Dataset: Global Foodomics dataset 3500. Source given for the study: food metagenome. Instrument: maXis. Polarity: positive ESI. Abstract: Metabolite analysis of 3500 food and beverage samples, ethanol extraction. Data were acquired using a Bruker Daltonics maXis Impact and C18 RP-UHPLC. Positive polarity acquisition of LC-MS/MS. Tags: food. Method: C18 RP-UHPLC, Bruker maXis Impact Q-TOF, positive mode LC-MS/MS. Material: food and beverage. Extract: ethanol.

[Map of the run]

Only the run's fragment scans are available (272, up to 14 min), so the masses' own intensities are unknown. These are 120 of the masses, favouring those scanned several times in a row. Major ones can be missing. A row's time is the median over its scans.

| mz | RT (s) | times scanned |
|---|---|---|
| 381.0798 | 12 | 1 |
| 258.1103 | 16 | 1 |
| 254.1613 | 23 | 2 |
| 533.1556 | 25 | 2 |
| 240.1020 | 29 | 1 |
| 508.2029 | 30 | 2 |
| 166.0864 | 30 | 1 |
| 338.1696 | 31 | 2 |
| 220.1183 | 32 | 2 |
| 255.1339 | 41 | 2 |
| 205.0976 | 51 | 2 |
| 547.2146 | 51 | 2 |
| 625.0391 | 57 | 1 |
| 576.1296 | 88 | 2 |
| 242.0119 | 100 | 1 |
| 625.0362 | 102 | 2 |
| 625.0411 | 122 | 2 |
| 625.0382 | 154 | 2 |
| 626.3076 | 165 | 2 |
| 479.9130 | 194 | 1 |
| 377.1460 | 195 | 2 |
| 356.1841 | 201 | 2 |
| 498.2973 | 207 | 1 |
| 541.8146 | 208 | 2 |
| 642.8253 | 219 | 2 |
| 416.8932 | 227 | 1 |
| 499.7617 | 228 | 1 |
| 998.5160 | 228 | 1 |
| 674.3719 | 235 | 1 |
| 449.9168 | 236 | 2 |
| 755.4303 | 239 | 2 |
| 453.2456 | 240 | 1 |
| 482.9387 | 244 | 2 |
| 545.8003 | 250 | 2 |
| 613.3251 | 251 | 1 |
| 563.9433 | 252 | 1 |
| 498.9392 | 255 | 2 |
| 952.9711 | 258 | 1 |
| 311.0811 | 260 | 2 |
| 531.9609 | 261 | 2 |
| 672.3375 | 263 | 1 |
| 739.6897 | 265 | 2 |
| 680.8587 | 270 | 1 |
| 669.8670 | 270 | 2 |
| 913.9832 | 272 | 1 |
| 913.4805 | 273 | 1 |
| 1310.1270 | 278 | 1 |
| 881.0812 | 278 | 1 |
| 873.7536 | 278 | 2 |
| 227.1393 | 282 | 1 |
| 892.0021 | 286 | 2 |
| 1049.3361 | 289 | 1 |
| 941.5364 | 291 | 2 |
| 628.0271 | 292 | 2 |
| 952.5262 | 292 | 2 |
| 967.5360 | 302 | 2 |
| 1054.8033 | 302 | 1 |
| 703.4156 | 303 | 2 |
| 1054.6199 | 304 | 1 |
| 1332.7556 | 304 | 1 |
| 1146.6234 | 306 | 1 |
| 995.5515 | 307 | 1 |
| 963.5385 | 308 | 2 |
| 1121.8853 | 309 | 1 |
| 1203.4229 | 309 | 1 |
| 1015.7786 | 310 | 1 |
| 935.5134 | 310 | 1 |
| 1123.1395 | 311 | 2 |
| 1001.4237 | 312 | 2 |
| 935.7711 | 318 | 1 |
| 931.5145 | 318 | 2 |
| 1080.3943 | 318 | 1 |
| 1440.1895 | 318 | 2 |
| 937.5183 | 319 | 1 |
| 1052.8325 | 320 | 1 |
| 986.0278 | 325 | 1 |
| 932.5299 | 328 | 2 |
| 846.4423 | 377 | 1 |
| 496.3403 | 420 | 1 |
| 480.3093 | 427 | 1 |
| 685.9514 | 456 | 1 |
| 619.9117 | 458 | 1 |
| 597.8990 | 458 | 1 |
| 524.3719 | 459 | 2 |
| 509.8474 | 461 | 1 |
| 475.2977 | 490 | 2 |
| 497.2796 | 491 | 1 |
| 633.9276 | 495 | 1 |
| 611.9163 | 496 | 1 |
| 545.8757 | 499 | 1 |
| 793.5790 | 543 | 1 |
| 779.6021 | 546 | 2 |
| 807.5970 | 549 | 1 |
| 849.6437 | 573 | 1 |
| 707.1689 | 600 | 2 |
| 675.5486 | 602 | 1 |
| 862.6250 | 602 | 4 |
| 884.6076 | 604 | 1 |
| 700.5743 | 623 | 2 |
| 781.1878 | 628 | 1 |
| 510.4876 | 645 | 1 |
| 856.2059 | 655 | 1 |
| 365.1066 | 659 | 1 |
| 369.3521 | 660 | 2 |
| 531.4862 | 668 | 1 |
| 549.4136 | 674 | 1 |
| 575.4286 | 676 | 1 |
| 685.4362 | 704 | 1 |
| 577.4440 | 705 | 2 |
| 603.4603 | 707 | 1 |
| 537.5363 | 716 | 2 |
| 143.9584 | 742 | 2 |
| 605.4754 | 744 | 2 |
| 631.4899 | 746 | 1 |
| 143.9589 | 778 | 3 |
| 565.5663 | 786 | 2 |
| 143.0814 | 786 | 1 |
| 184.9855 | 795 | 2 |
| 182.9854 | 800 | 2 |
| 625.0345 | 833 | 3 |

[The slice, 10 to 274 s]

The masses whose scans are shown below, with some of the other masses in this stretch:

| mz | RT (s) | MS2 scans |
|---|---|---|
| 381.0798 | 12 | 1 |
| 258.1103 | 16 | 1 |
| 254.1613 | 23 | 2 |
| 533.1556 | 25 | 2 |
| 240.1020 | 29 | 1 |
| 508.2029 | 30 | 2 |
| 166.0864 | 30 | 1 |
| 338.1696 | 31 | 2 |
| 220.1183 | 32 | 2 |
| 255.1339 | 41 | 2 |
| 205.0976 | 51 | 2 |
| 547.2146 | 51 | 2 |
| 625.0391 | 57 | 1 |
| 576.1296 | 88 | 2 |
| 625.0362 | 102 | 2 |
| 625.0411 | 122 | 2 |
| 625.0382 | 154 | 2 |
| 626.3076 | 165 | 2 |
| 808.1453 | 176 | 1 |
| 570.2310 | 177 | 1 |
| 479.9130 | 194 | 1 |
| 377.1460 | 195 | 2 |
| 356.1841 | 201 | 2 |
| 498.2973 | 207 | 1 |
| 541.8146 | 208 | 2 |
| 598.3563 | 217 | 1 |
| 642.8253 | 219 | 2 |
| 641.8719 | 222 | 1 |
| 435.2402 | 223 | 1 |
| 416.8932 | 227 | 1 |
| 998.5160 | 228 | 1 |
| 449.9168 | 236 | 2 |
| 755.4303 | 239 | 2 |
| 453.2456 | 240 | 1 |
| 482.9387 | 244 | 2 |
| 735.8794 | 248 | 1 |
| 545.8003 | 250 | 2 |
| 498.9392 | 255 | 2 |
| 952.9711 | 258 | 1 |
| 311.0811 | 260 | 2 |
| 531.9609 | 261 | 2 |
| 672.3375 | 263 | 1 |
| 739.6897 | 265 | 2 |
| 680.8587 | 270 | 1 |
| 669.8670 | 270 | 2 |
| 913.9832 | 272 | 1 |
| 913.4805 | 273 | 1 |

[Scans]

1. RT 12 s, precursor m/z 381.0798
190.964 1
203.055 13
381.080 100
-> The ion is C15H18NaO10+. This scan alone may not settle the call. (p = 0.94).
Peaks:
- 381.080 = precursor
- 203.055 = C8H11O6+

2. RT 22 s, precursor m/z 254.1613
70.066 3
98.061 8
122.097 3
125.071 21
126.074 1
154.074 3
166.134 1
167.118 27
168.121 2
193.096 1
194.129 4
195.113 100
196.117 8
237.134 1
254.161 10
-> [M+H]+ of C11H19N5O2; a weak lead is Verpacamide A, NC(N)=NCCCC1NC(=O)C2CCCN2C1=O or something close to it. (p = 0.68). Class: Carboxylic acids and derivatives.
Peaks:
- 254.161 = precursor
- 195.113 = C10H15N2O2+ (loss of CH5N3)
- 194.129 = C10H16N3O+ (loss of CH4N2O)
- 167.118 = C9H15N2O+ (loss of C2H5N3O)
- 125.071 = C6H9N2O+
- 98.061 = C5H8NO+

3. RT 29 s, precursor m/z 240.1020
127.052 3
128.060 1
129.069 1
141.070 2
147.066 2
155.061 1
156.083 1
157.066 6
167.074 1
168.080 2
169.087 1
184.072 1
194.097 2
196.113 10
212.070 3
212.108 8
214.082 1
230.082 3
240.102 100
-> Tentative composition C15H14NO2+. The call may need more than this one scan. (p = 0.81).
Peaks:
- 240.102 = precursor
- 212.108 = C14H14NO+ (loss of CO)
- 196.113 = C14H14N+ (loss of CO2)
- 194.097 = C14H12N+ (loss of CH2O2)
- 168.080 = C12H10N+ (loss of C3H4O2)
- 157.066 = C11H9O+ (loss of C4H5NO)
- 141.070 = C11H9+ (loss of C4H5NO2)

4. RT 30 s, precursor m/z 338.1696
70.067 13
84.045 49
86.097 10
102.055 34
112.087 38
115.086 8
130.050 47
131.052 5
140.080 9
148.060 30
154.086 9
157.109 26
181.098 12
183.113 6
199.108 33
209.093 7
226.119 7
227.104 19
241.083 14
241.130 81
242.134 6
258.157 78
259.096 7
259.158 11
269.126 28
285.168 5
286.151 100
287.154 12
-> By mass alone: 157.109 C6H13N4O+, 154.086 C8H12NO2+, 130.050 C5H8NO3+, 112.087 C5H10N3+, 102.055 C4H8NO2+, 86.097 C5H12N+. No confident formula. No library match.

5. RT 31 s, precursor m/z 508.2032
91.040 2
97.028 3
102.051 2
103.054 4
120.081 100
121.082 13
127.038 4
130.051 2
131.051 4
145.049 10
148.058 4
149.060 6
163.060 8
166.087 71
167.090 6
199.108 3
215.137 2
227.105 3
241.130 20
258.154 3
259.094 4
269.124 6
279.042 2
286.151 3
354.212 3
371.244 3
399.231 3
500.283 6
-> Tentative composition C21H34NO13+. Another ion of the same compound would help confirm this. (p = 0.75).
Peaks:
- 269.124 = C10H21O8+
- 241.130 = C12H19NO4+•
- 166.087 = C9H12NO2+
- 163.060 = C6H11O5+
- 149.060 = C9H9O2+
- 145.049 = C6H9O4+
- 127.038 = C6H7O3+
- 120.081 = C8H10N+

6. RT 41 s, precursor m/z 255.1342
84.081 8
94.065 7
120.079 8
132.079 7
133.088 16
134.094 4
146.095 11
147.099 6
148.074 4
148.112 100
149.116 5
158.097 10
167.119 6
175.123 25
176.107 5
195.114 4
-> Likely formula C12H18N2O4 ([M+H]+, ion C12H19N2O4+). (p = 0.90).
Peaks:
- 176.107 = C11H14NO+ (loss of CH5NO3)
- 175.123 = C11H15N2+ (loss of CH4O4)
- 158.097 = C11H12N+
- 148.112 = C10H14N+
- 94.065 = C6H8N+
- 84.081 = C5H10N+

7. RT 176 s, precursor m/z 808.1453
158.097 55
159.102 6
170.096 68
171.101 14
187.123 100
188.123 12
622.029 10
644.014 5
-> By mass alone: 170.096 C12H12N+, 158.097 C11H12N+. No confident formula. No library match.

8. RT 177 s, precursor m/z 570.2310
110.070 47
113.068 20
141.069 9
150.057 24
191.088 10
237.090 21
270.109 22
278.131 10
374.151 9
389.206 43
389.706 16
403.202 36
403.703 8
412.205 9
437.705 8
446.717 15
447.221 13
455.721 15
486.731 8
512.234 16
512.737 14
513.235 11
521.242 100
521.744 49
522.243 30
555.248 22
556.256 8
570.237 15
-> No confident formula. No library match.

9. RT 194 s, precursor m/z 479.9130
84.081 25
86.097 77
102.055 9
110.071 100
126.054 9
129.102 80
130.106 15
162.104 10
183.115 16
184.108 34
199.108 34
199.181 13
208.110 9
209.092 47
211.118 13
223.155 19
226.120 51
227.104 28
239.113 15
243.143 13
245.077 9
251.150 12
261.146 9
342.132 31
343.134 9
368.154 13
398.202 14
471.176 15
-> By mass alone: 129.102 C6H13N2O+, 110.071 C5H8N3+, 102.055 C4H8NO2+, 86.097 C5H12N+, 84.081 C5H10N+. No confident formula. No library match.

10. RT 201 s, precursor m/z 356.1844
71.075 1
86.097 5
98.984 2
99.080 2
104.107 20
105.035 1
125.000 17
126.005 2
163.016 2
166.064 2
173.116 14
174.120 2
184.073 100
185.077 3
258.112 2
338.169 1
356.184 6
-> Likely the lipid LPC 6:0 (C14H30NO7P, [M+H]+). (p = 0.75).
Peaks:
- 356.184 = precursor
- 184.073 = C5H15NO4P+
- 125.000 = C2H6O4P+
- 104.107 = C5H14NO+
- 86.097 = C5H12N+

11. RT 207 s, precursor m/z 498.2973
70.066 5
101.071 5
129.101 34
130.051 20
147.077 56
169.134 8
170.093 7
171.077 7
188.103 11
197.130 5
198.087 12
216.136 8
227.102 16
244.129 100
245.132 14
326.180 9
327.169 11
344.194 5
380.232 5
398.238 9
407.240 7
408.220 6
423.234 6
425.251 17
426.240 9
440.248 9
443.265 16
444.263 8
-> By mass alone: 170.093 C7H12N3O2+, 169.134 C9H17N2O+, 147.077 C5H11N2O3+. No confident formula. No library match.

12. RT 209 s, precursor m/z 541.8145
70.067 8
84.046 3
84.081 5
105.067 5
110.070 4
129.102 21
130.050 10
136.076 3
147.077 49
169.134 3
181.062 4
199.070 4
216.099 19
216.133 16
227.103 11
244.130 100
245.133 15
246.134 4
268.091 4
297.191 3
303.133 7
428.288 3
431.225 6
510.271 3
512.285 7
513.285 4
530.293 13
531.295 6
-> By mass alone: 147.077 C5H11N2O3+, 130.050 C5H8NO3+, 129.102 C6H13N2O+, 84.081 C5H10N+. No confident formula. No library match.

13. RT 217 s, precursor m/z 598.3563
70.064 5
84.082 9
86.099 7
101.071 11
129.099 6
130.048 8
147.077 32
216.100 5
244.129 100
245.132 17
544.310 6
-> By mass alone: 147.077 C5H11N2O3+, 101.071 C4H9N2O+. No confident formula. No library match.

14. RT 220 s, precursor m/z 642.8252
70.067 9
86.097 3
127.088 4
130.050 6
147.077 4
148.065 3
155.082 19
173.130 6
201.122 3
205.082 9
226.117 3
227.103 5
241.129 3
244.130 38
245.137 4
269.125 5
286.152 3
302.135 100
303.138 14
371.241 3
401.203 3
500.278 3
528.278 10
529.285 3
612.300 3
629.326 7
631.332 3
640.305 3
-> By mass alone: 155.082 C7H11N2O2+, 130.050 C5H8NO3+. No confident formula. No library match.

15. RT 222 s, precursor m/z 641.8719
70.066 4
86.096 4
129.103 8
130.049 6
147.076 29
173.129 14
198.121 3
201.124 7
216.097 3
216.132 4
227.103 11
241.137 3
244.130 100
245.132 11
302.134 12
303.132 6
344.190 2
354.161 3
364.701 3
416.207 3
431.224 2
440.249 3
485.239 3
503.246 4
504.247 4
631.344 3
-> By mass alone: 147.076 C5H11N2O3+, 129.103 C6H13N2O+. No confident formula. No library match.

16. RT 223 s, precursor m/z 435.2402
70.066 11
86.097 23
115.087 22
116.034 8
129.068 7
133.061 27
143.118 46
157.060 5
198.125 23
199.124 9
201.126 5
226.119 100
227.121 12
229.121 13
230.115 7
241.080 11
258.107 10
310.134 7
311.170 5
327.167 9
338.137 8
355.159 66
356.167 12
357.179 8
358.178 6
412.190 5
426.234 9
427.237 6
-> By mass alone: 157.060 C6H9N2O3+, 143.118 C7H15N2O+, 116.034 C4H6NO3+, 115.087 C5H11N2O+, 86.097 C5H12N+. No confident formula. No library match.

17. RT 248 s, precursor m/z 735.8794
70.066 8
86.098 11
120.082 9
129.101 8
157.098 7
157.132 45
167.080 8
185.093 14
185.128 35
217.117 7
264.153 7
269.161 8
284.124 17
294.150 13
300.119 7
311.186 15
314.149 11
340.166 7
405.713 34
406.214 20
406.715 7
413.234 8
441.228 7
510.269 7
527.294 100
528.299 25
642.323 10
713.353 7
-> No confident formula. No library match.

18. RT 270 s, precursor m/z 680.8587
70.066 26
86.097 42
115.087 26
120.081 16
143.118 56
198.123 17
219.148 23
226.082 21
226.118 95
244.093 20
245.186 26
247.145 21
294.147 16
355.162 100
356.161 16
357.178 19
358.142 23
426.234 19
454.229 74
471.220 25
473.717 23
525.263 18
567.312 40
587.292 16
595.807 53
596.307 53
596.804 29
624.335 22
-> By mass alone: 143.118 C7H15N2O+, 120.081 C8H10N+, 86.097 C5H12N+, 70.066 C4H8N+. No confident formula. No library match.

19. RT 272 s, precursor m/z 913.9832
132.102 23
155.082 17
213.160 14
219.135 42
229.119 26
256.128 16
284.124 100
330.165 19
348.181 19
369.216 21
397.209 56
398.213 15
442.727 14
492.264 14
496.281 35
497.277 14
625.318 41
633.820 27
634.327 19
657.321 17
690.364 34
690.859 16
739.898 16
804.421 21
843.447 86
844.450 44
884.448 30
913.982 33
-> By mass alone: 155.082 C7H11N2O2+, 132.102 C6H14NO2+. No confident formula. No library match.

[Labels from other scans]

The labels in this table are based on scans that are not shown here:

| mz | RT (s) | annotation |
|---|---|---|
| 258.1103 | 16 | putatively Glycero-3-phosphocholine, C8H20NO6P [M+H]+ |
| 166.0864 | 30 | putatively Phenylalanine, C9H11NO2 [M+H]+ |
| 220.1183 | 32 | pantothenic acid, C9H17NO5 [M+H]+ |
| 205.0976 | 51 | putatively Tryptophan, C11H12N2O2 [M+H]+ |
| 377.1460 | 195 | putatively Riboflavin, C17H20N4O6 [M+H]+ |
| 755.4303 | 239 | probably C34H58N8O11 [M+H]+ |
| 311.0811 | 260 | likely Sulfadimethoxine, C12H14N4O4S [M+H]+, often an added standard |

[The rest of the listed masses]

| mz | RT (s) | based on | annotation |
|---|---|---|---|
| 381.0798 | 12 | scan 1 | probably C15H18NaO10+ |
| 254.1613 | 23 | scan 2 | tentatively Verpacamide A or an isomer, C11H19N5O2 [M+H]+ |
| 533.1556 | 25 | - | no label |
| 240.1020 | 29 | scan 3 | tentatively C15H14NO2+ |
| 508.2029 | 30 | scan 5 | tentatively C21H34NO13+ |
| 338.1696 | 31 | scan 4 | no label |
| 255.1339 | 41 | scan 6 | probably C12H18N2O4 [M+H]+ |
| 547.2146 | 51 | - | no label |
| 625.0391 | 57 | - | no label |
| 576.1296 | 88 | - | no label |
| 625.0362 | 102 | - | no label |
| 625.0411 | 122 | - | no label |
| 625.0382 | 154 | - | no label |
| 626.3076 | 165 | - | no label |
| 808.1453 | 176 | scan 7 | no label |
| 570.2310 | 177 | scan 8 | no label |
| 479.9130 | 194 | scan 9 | no label |
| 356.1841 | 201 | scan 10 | likely LPC 6:0, C14H30NO7P [M+H]+ |
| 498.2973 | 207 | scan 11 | no label |
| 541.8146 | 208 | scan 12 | no label |
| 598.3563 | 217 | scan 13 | no label |
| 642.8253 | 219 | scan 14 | no label |
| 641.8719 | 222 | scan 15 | no label |
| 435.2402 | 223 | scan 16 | no label |
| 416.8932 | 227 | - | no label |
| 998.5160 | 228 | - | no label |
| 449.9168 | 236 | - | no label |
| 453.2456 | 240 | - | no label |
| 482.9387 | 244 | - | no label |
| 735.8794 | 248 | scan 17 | no label |
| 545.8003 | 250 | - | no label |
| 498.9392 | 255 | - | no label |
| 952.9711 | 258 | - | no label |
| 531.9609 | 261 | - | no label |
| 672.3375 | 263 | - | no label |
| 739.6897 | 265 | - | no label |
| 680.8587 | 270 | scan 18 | no label |
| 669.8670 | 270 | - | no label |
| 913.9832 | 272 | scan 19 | no label |
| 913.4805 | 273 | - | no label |